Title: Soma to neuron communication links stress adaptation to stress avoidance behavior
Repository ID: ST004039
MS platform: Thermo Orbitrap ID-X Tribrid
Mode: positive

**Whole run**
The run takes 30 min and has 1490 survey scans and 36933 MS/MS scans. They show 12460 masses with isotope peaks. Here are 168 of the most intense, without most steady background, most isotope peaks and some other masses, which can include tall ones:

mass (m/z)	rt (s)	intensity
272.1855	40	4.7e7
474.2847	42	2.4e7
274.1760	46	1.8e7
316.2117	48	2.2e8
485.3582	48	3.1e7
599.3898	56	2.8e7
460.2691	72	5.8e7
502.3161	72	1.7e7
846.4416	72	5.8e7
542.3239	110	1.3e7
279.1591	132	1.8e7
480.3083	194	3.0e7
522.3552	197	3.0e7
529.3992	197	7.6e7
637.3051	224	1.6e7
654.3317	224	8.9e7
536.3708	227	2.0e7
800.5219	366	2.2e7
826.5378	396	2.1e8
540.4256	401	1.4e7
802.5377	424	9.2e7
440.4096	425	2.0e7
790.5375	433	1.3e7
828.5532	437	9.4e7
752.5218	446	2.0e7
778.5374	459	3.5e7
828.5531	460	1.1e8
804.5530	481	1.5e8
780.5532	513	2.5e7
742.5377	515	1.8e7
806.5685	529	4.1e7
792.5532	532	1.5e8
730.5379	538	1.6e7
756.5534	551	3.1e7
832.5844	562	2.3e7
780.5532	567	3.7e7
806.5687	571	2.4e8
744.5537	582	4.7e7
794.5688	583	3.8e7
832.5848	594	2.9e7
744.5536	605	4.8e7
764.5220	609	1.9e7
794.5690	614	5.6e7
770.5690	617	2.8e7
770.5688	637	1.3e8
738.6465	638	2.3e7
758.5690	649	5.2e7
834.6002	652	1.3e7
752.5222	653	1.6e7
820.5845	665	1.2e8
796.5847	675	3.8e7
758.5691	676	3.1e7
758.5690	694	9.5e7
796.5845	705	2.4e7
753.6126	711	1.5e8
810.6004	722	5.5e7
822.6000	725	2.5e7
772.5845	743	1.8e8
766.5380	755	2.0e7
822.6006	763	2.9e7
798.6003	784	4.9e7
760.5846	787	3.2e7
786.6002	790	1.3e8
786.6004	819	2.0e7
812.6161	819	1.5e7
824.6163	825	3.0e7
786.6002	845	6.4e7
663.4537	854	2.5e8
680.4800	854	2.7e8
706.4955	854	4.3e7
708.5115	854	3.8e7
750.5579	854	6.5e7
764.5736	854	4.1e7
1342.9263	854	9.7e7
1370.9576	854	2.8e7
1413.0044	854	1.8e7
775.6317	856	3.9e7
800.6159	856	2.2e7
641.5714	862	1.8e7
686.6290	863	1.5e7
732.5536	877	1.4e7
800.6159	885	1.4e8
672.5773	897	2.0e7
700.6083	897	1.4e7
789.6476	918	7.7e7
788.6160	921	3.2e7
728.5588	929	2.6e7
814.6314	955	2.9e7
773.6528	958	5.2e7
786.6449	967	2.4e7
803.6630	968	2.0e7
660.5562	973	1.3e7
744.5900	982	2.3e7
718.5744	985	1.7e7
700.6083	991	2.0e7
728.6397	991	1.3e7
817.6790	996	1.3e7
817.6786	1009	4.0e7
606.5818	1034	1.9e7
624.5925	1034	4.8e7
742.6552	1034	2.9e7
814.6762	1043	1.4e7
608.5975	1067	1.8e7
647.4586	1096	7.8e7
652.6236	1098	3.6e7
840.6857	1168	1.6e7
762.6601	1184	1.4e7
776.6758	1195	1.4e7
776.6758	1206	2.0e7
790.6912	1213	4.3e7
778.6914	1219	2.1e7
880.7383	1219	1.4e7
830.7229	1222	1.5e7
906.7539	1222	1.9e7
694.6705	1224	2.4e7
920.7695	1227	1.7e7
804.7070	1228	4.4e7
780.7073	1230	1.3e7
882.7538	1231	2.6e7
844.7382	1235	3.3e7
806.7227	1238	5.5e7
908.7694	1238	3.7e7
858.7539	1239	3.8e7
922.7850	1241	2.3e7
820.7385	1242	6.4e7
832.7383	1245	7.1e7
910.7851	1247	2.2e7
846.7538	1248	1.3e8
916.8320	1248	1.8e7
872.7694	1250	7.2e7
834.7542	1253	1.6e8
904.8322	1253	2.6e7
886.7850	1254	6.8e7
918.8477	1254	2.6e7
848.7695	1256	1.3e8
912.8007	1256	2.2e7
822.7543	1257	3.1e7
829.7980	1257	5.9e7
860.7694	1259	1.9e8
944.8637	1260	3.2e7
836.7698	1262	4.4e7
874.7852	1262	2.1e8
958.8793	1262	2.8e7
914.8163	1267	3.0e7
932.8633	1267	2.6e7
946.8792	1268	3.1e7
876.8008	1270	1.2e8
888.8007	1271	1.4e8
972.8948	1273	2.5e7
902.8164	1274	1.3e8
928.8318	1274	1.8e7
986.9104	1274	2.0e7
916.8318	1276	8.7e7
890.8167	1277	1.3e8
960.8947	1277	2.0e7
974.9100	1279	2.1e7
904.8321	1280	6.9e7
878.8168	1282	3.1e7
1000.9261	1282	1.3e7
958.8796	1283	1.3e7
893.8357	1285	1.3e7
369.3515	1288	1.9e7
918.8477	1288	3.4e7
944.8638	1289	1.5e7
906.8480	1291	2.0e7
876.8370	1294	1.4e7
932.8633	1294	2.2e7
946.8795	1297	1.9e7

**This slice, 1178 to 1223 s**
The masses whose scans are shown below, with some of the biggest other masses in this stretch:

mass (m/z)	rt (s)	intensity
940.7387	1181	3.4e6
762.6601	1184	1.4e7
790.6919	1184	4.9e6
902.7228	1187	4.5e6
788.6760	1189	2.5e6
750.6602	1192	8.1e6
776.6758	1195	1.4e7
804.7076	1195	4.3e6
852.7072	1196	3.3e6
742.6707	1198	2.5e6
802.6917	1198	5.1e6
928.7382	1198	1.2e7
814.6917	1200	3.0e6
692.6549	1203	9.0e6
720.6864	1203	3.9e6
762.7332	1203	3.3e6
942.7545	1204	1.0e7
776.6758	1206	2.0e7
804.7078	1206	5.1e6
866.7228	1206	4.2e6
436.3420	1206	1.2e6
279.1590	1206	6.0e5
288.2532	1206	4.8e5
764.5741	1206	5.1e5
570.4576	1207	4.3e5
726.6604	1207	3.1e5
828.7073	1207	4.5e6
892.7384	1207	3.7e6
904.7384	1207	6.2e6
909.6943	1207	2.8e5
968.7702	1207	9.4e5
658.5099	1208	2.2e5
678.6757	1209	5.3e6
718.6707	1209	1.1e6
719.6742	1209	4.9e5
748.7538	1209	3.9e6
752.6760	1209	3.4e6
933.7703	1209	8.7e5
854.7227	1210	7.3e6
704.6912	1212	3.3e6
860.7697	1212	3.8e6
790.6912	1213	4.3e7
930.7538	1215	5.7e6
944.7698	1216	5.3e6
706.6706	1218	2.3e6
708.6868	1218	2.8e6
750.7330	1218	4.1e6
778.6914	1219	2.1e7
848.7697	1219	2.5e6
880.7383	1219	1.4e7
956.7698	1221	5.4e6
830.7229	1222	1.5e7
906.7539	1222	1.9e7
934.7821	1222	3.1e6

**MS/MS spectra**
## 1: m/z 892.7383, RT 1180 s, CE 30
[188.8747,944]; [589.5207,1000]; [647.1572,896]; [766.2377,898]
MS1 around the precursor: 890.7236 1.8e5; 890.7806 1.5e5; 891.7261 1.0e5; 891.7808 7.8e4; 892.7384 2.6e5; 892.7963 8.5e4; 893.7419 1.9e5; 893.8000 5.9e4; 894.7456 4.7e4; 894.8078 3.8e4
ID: Tentative composition C57H98NO6+. A better scan would help confirm this. Some main peaks are unassigned, so the spectrum may be mixed.

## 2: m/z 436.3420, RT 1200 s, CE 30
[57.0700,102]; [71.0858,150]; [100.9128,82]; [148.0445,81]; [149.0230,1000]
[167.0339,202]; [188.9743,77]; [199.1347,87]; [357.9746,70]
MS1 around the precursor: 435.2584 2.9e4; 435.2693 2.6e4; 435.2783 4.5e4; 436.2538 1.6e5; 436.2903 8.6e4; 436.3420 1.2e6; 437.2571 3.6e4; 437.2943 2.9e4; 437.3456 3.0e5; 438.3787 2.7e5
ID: C26H46NO4+; most likely C26H42O4 as [M+NH4]+. No structure assigned. Estimated probability 0.91.
Structure candidates for C26H42O4 [M+NH4]+, most likely first:
  Dinonyl phthalate, CCCCCCCCCOC(=O)c1ccccc1C(=O)OCCCCCCCCC: 0.11
  Octyl decyl phthalate, CCCCCCCCCCOC(=O)c1ccccc1C(=O)OCCCCCCCC: 0.05
  1-O-heptyl 2-O-undecyl benzene-1,2-dicarboxylate, CCCCCCCCCCCOC(=O)c1ccccc1C(=O)OCCCCCCC: 0.04
  bis(2-ethylheptyl) benzene-1,2-dicarboxylate, CCCCCC(CC)COC(=O)c1ccccc1C(=O)OCC(CC)CCCCC: 0.03
  not listed: 0.77
Peaks:
  167.0339 = C8H7O4+
  149.0230 = C8H5O3+
  71.0858 = C5H11+
  57.0700 = C4H9+

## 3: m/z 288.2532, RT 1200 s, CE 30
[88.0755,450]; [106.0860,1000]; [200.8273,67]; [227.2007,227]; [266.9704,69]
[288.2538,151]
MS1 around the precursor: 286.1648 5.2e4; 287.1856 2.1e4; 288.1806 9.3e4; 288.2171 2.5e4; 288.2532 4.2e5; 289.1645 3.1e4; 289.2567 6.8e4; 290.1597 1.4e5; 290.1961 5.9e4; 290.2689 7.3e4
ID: Lauryl diethanolamide, CCCCCCCCCCCC(=O)N(CCO)CCO or a close isomer (C16H33NO3, [M+H]+). Estimated probability 0.99. Likely class: Fatty Acyls.
Structure candidates for C16H33NO3 [M+H]+, most likely first:
  Lauryl diethanolamide, CCCCCCCCCCCC(=O)N(CCO)CCO: 0.16
  not listed: 0.84
Peaks:
  288.2538 = precursor
  227.2007 = C14H27O2+ loss of C2H7NO
  106.0860 = C4H12NO2+
  88.0755 = C4H10NO+

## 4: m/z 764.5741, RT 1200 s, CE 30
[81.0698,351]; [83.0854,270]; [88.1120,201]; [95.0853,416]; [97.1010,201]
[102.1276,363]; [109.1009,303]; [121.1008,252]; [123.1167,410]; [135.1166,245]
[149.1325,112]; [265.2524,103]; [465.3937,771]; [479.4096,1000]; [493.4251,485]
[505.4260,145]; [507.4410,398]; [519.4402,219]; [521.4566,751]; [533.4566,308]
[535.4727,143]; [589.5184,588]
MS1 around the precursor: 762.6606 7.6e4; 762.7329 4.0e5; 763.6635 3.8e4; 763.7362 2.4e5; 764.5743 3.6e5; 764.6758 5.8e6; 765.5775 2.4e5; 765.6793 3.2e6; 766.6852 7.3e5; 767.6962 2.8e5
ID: By mass alone: 149.1325 C11H17+, 135.1166 C10H15+, 123.1167 C9H15+, 121.1008 C9H13+, 109.1009 C8H13+, 102.1276 C6H16N+, 97.1010 C7H13+, 95.0853 C7H11+, 88.1120 C5H14N+, 83.0854 C6H11+, 81.0698 C6H9+. The spectrum may be mixed.

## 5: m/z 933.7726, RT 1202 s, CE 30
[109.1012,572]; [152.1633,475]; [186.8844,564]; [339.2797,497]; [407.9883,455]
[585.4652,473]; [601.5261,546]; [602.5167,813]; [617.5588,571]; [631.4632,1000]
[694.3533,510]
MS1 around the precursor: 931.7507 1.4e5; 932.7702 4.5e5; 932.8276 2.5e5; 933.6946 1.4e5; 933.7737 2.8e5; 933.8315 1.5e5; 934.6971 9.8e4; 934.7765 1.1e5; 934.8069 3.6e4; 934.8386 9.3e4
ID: Tentative composition C60H102NO6+. The selected precursor is its M+1 isotope peak. The spectrum may be mixed.

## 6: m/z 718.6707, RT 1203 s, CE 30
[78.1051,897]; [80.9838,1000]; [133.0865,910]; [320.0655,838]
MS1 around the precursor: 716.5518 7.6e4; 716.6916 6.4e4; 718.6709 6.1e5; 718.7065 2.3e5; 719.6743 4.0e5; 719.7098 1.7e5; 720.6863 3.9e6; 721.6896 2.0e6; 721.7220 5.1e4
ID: The ion is C46H88NO4+. A better scan would help confirm this. Some main peaks are unassigned, so the spectrum may be mixed.

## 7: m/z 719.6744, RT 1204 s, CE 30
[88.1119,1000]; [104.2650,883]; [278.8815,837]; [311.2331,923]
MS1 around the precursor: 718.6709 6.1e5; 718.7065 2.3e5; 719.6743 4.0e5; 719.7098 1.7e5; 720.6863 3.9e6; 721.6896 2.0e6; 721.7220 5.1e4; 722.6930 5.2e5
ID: Tentative composition C46H88NO4+. The selected precursor is its M+1 isotope peak.

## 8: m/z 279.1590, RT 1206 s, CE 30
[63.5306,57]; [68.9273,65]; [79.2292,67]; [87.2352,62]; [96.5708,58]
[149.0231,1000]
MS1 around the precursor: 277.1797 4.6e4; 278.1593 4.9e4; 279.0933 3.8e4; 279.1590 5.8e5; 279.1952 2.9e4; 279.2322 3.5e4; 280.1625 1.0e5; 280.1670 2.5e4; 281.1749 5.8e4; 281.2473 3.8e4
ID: The ion is C16H23O4+. Estimated probability 0.98. Likely class: Benzene and substituted derivatives. A better scan would help confirm this.
Structure candidates for C16H22O4 [M+H]+, most likely first:
  Dibutyl phthalate, CCCCOC(=O)c1ccccc1C(=O)OCCCC: 0.23
  Octyl hydrogen phthalate, CCCCCCCCOC(=O)c1ccccc1C(=O)O: 0.05
  Diisobutyl phthalate, CC(C)COC(=O)c1ccccc1C(=O)OCC(C)C: 0.04
  not listed: 0.68
Peaks:
  149.0231 = C8H5O3+

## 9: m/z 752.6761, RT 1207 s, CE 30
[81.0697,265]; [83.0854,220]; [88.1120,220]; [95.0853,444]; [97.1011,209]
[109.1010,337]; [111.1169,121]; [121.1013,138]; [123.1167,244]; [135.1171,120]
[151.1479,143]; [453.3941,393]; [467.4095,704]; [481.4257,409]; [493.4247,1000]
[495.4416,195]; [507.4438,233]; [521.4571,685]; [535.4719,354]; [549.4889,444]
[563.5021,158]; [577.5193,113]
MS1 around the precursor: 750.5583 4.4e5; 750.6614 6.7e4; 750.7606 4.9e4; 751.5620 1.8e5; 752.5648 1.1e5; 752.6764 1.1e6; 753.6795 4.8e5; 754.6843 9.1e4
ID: The ion is C46H90NO6+. Estimated probability 1.00. Likely class: Glycerolipids.
Peaks:
  577.5193 = C37H69O4+
  563.5021 = C36H67O4+
  535.4719 = C34H63O4+
  521.4571 = C33H61O4+
  493.4247 = C31H57O4+
  481.4257 = C30H57O4+
  467.4095 = C29H55O4+
  453.3941 = C28H53O4+
  151.1479 = C11H19+
  135.1171 = C10H15+
  123.1167 = C9H15+
  121.1013 = C9H13+
  111.1169 = C8H15+
  109.1010 = C8H13+
  97.1011 = C7H13+
  95.0853 = C7H11+
  83.0854 = C6H11+
  81.0697 = C6H9+

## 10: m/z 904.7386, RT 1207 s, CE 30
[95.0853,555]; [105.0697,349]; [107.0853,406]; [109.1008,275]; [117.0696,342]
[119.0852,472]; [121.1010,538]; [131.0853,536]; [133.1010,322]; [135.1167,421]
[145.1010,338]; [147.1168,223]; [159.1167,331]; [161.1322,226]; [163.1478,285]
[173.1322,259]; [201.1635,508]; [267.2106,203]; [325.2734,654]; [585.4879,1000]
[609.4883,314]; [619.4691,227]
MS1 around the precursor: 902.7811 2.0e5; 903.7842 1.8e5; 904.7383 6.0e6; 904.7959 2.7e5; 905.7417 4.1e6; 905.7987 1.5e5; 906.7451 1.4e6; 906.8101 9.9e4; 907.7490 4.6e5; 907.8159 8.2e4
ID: triacylglycerol; TG 55:9; C58H94O6; [M+NH4]+. Only the total of carbons and double bonds is known.
Peaks:
  609.4883 = C40H65O4+
  585.4879 = C38H65O4+
  325.2734 = C20H37O3+
  267.2106 = C20H27+
  201.1635 = C15H21+
  173.1322 = C13H17+
  163.1478 = C12H19+
  161.1322 = C12H17+
  159.1167 = C12H15+
  147.1168 = C11H15+
  145.1010 = C11H13+
  135.1167 = C10H15+
  133.1010 = C10H13+
  131.0853 = C10H11+
  121.1010 = C9H13+
  119.0852 = C9H11+
  117.0696 = C9H9+
  109.1008 = C8H13+
  107.0853 = C8H11+
  105.0697 = C8H9+
  95.0853 = C7H11+

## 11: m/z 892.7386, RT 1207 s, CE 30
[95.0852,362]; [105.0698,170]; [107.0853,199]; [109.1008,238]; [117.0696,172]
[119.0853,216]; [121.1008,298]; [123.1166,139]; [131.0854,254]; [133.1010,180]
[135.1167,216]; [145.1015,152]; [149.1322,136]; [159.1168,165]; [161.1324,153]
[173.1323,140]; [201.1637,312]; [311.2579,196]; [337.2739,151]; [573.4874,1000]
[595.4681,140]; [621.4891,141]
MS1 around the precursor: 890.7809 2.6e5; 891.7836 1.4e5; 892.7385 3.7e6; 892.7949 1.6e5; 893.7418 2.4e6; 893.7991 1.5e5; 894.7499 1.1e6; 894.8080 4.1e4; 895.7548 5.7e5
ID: [M+NH4]+ of TG 54:8, C57H94O6 (rule-based lipid annotation).
Peaks:
  573.4874 = C37H65O4+
  337.2739 = C21H37O3+
  311.2579 = C19H35O3+
  201.1637 = C15H21+
  173.1323 = C13H17+
  161.1324 = C12H17+
  159.1168 = C12H15+
  149.1322 = C11H17+
  145.1015 = C11H13+
  135.1167 = C10H15+
  133.1010 = C10H13+
  131.0854 = C10H11+
  123.1166 = C9H15+
  121.1008 = C9H13+
  119.0853 = C9H11+
  117.0696 = C9H9+
  109.1008 = C8H13+
  107.0853 = C8H11+
  105.0698 = C8H9+
  95.0852 = C7H11+

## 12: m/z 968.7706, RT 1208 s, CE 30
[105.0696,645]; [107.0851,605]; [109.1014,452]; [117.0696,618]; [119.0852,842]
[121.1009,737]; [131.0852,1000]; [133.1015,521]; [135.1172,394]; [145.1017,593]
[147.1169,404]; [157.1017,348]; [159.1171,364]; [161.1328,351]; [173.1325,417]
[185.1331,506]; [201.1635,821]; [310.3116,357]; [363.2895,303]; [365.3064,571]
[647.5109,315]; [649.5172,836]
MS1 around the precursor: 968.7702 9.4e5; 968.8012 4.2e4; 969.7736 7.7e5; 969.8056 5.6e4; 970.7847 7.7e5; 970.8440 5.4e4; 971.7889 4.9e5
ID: The ion is C63H102NO6+. Estimated probability 1.00. Likely class: Glycerolipids.
Peaks:
  649.5172 = C43H69O4+
  647.5109 = C39H69NO6+•
  365.3064 = C26H39N+•
  363.2895 = C23H39O3+
  201.1635 = C15H21+
  185.1331 = C14H17+
  173.1325 = C13H17+
  161.1328 = C12H17+
  159.1171 = C12H15+
  157.1017 = C12H13+
  147.1169 = C11H15+
  145.1017 = C11H13+
  135.1172 = C10H15+
  133.1015 = C10H13+
  131.0852 = C10H11+
  121.1009 = C9H13+
  119.0852 = C9H11+
  117.0696 = C9H9+
  109.1014 = C8H13+
  107.0851 = C8H11+
  105.0696 = C8H9+

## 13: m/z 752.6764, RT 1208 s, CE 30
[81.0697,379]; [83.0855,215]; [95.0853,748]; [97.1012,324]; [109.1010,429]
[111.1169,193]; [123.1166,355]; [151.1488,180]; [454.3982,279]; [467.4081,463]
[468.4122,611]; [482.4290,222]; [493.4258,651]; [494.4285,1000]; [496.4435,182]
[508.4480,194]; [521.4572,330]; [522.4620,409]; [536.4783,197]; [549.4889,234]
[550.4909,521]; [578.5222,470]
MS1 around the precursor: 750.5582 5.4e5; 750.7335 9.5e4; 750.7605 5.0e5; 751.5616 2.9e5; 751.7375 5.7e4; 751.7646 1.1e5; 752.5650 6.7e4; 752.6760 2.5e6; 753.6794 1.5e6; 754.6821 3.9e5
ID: Lipid: TG 43:1 (C46H86O6, [M+NH4]+).
Peaks:
  467.4081 = C29H55O4+
  151.1488 = C11H19+
  123.1166 = C9H15+
  111.1169 = C8H15+
  109.1010 = C8H13+
  97.1012 = C7H13+
  95.0853 = C7H11+
  83.0855 = C6H11+
  81.0697 = C6H9+

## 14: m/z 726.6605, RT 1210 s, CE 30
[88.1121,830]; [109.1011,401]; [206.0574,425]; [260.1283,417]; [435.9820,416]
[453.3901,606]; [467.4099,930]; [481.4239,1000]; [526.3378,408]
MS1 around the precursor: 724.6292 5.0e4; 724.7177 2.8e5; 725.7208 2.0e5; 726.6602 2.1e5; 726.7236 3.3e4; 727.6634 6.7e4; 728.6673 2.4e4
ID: The ion is C44H88NO6+. Estimated probability 0.95. Likely class: Glycerolipids.
Peaks:
  481.4239 = C30H57O4+
  467.4099 = C29H55O4+
  109.1011 = C8H13+

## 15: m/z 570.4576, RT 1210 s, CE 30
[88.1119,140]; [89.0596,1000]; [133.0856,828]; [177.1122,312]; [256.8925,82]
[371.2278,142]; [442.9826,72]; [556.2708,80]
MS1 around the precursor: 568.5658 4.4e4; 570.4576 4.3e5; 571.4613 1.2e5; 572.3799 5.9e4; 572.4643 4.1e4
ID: C29H64NO9+; most likely C29H60O9 as [M+NH4]+. No structure assigned. Estimated probability 0.94. Likely class: Organooxygen compounds.
Structure candidates for C29H60O9 [M+NH4]+, most likely first:
  CCCCCCCCCCCC(C)OCCOCCOCCOCCOCCOCCOCCOCCO: 0.26
  CCCCCCCCCCCCCOCCOCCOCCOCCOCCOCCOCCOCCO: 0.14
  CCCCCCCCCCC(CC)OCCOCCOCCOCCOCCOCCOCCOCCO (in silico): 0.04
  CCCCCCC(CCCCCC)OCCOCCOCCOCCOCCOCCOCCOCCO (in silico): 0.03
  not listed: 0.53
Peaks:
  371.2278 = C16H35O9+
  177.1122 = C8H17O4+
  133.0856 = C6H13O3+
  89.0596 = C4H9O2+

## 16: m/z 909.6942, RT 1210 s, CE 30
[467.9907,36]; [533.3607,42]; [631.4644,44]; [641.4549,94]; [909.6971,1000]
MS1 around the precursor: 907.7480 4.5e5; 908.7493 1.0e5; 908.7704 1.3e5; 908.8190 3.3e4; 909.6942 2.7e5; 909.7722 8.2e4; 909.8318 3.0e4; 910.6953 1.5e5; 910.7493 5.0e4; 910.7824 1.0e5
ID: Appears at about the same time as scan 10, and the two masses fit one molecule, C58H94O6, as [M+NH4]+ there and [M+Na]+ here. So this ion is probably C58H94NaO6+.

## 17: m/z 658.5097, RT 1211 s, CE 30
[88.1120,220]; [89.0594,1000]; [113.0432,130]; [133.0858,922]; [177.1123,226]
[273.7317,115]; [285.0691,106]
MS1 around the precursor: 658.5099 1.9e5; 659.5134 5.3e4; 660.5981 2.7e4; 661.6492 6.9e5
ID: The ion is C33H72NO11+. Estimated probability 0.97. Likely class: Organooxygen compounds.
Peaks:
  177.1123 = C8H17O4+
  133.0858 = C6H13O3+
  89.0594 = C4H9O2+

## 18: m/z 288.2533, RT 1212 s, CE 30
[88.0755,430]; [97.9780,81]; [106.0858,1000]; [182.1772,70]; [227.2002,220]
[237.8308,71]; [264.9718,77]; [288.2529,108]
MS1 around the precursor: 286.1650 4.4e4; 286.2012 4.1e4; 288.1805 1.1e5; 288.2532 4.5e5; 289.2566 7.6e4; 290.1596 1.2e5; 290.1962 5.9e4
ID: Lauryl diethanolamide, CCCCCCCCCCCC(=O)N(CCO)CCO or a close isomer (C16H33NO3, [M+H]+). Estimated probability 0.98. Likely class: Fatty Acyls.
Structure candidates for C16H33NO3 [M+H]+, most likely first:
  Lauryl diethanolamide, CCCCCCCCCCCC(=O)N(CCO)CCO: 0.16
  not listed: 0.84
Peaks:
  288.2529 = precursor
  227.2002 = C14H27O2+ loss of C2H7NO
  106.0858 = C4H12NO2+
  88.0755 = C4H10NO+

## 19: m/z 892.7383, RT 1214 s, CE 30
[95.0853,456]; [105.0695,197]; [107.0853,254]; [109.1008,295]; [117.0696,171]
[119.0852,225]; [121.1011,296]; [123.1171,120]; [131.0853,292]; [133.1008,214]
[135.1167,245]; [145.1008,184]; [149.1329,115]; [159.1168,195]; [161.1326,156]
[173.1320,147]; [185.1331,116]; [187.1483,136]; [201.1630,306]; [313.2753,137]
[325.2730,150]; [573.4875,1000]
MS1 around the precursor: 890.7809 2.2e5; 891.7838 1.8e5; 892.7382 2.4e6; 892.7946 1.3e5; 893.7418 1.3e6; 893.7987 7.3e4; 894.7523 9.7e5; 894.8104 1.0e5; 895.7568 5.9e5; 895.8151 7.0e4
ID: Level 3: TG 54:8 | C57H94O6 | [M+NH4]+.
Peaks:
  573.4875 = C37H65O4+
  325.2730 = C20H37O3+
  313.2753 = C22H35N+•
  201.1630 = C15H21+
  187.1483 = C14H19+
  185.1331 = C14H17+
  173.1320 = C13H17+
  161.1326 = C12H17+
  159.1168 = C12H15+
  149.1329 = C11H17+
  145.1008 = C11H13+
  135.1167 = C10H15+
  133.1008 = C10H13+
  131.0853 = C10H11+
  123.1171 = C9H15+
  121.1011 = C9H13+
  119.0852 = C9H11+
  117.0696 = C9H9+
  109.1008 = C8H13+
  107.0853 = C8H11+
  105.0695 = C8H9+
  95.0853 = C7H11+

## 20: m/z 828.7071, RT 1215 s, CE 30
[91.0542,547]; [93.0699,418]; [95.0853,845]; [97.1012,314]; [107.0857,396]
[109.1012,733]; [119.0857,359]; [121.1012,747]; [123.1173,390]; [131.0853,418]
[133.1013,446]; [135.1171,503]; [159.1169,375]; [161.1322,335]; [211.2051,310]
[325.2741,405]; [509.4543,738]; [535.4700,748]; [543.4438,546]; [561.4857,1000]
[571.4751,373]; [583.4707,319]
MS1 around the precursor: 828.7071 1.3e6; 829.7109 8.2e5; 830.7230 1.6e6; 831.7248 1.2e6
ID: The ion is C52H94NO6+. Estimated probability 1.00. Likely class: Glycerolipids.
Peaks:
  583.4707 = C38H63O4+
  561.4857 = C36H65O4+
  535.4700 = C34H63O4+
  509.4543 = C32H61O4+
  325.2741 = C20H37O3+
  211.2051 = C14H27O+
  161.1322 = C12H17+
  159.1169 = C12H15+
  135.1171 = C10H15+
  133.1013 = C10H13+
  131.0853 = C10H11+
  123.1173 = C9H15+
  121.1012 = C9H13+
  119.0857 = C9H11+
  109.1012 = C8H13+
  107.0857 = C8H11+
  97.1012 = C7H13+
  95.0853 = C7H11+
  93.0699 = C7H9+
  91.0542 = C7H7+

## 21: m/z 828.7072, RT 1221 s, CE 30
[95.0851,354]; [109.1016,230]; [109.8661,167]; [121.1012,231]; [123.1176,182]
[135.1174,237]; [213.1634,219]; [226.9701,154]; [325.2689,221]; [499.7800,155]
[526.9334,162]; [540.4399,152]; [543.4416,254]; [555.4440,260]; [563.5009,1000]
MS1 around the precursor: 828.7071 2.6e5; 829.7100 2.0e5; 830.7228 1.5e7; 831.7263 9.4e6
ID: C52H94NO6+; most likely C52H90O6 as [M+NH4]+. No structure assigned. Estimated probability 1.00.
Peaks:
  563.5009 = C36H67O4+
  540.4399 = C35H58NO3+
  213.1634 = C16H21+
  135.1174 = C10H15+
  123.1176 = C9H15+
  121.1012 = C9H13+
  109.1016 = C8H13+
  95.0851 = C7H11+

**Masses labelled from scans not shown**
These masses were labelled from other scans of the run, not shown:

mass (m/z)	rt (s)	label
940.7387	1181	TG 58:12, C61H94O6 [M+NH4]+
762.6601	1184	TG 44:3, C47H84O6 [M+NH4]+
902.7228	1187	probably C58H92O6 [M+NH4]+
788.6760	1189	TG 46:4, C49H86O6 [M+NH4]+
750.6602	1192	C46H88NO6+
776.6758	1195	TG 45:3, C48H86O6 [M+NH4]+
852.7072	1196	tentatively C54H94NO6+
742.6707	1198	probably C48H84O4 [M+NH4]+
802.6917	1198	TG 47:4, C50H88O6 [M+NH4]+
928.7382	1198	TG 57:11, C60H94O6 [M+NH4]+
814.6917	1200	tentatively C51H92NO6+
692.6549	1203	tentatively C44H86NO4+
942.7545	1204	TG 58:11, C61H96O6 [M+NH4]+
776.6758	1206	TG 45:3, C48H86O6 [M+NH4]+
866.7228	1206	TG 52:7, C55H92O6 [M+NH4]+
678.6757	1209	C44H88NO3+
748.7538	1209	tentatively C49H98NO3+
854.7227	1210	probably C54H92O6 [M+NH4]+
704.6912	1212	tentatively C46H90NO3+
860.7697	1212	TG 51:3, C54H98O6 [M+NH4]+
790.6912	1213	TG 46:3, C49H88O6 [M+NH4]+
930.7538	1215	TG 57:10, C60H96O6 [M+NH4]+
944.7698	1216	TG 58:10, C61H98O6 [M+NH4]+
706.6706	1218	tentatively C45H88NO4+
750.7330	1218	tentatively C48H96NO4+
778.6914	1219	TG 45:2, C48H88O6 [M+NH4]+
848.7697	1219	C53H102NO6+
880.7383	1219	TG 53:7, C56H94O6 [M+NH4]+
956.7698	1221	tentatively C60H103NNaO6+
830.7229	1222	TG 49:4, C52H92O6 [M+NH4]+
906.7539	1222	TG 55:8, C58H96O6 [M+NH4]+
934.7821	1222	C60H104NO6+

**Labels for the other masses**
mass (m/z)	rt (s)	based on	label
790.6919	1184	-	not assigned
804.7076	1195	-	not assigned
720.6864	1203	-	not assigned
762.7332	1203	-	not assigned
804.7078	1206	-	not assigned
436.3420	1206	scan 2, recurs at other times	probably C26H42O4 [M+NH4]+ (perhaps background, or a peak's tail)
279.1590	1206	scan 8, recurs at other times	probably C16H23O4+ (perhaps background, or a peak's tail)
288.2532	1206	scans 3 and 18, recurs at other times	Lauryl diethanolamide or an isomer, C16H33NO3 [M+H]+, usually a lab contaminant (perhaps background, or a peak's tail)
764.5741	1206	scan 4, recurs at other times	not assigned (perhaps background, or a peak's tail)
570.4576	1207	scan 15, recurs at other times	probably C29H60O9 [M+NH4]+ (perhaps background, or a peak's tail)
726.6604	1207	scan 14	C44H88NO6+
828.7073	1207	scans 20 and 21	probably C52H90O6 [M+NH4]+
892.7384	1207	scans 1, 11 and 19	TG 54:8, C57H94O6 [M+NH4]+
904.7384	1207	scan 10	TG 55:9, C58H94O6 [M+NH4]+
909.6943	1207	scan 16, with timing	probably [M+Na]+ of the molecule that gives 904.7384 (TG 55:9)
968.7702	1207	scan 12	C63H102NO6+
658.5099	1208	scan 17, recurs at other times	C33H72NO11+ (perhaps background, or a peak's tail)
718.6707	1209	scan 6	probably C46H88NO4+ (the spectrum may be mixed)
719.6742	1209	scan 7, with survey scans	probably an isotope peak of 718.6707
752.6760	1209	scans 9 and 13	TG 43:1, C46H86O6 [M+NH4]+
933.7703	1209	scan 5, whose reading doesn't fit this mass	not assigned
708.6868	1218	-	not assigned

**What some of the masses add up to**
- At 1207 s, 2 masses probably come from one molecule, TG 55:9 (C58H94O6): 904.7384 [M+NH4]+ and 909.6943 [M+Na]+.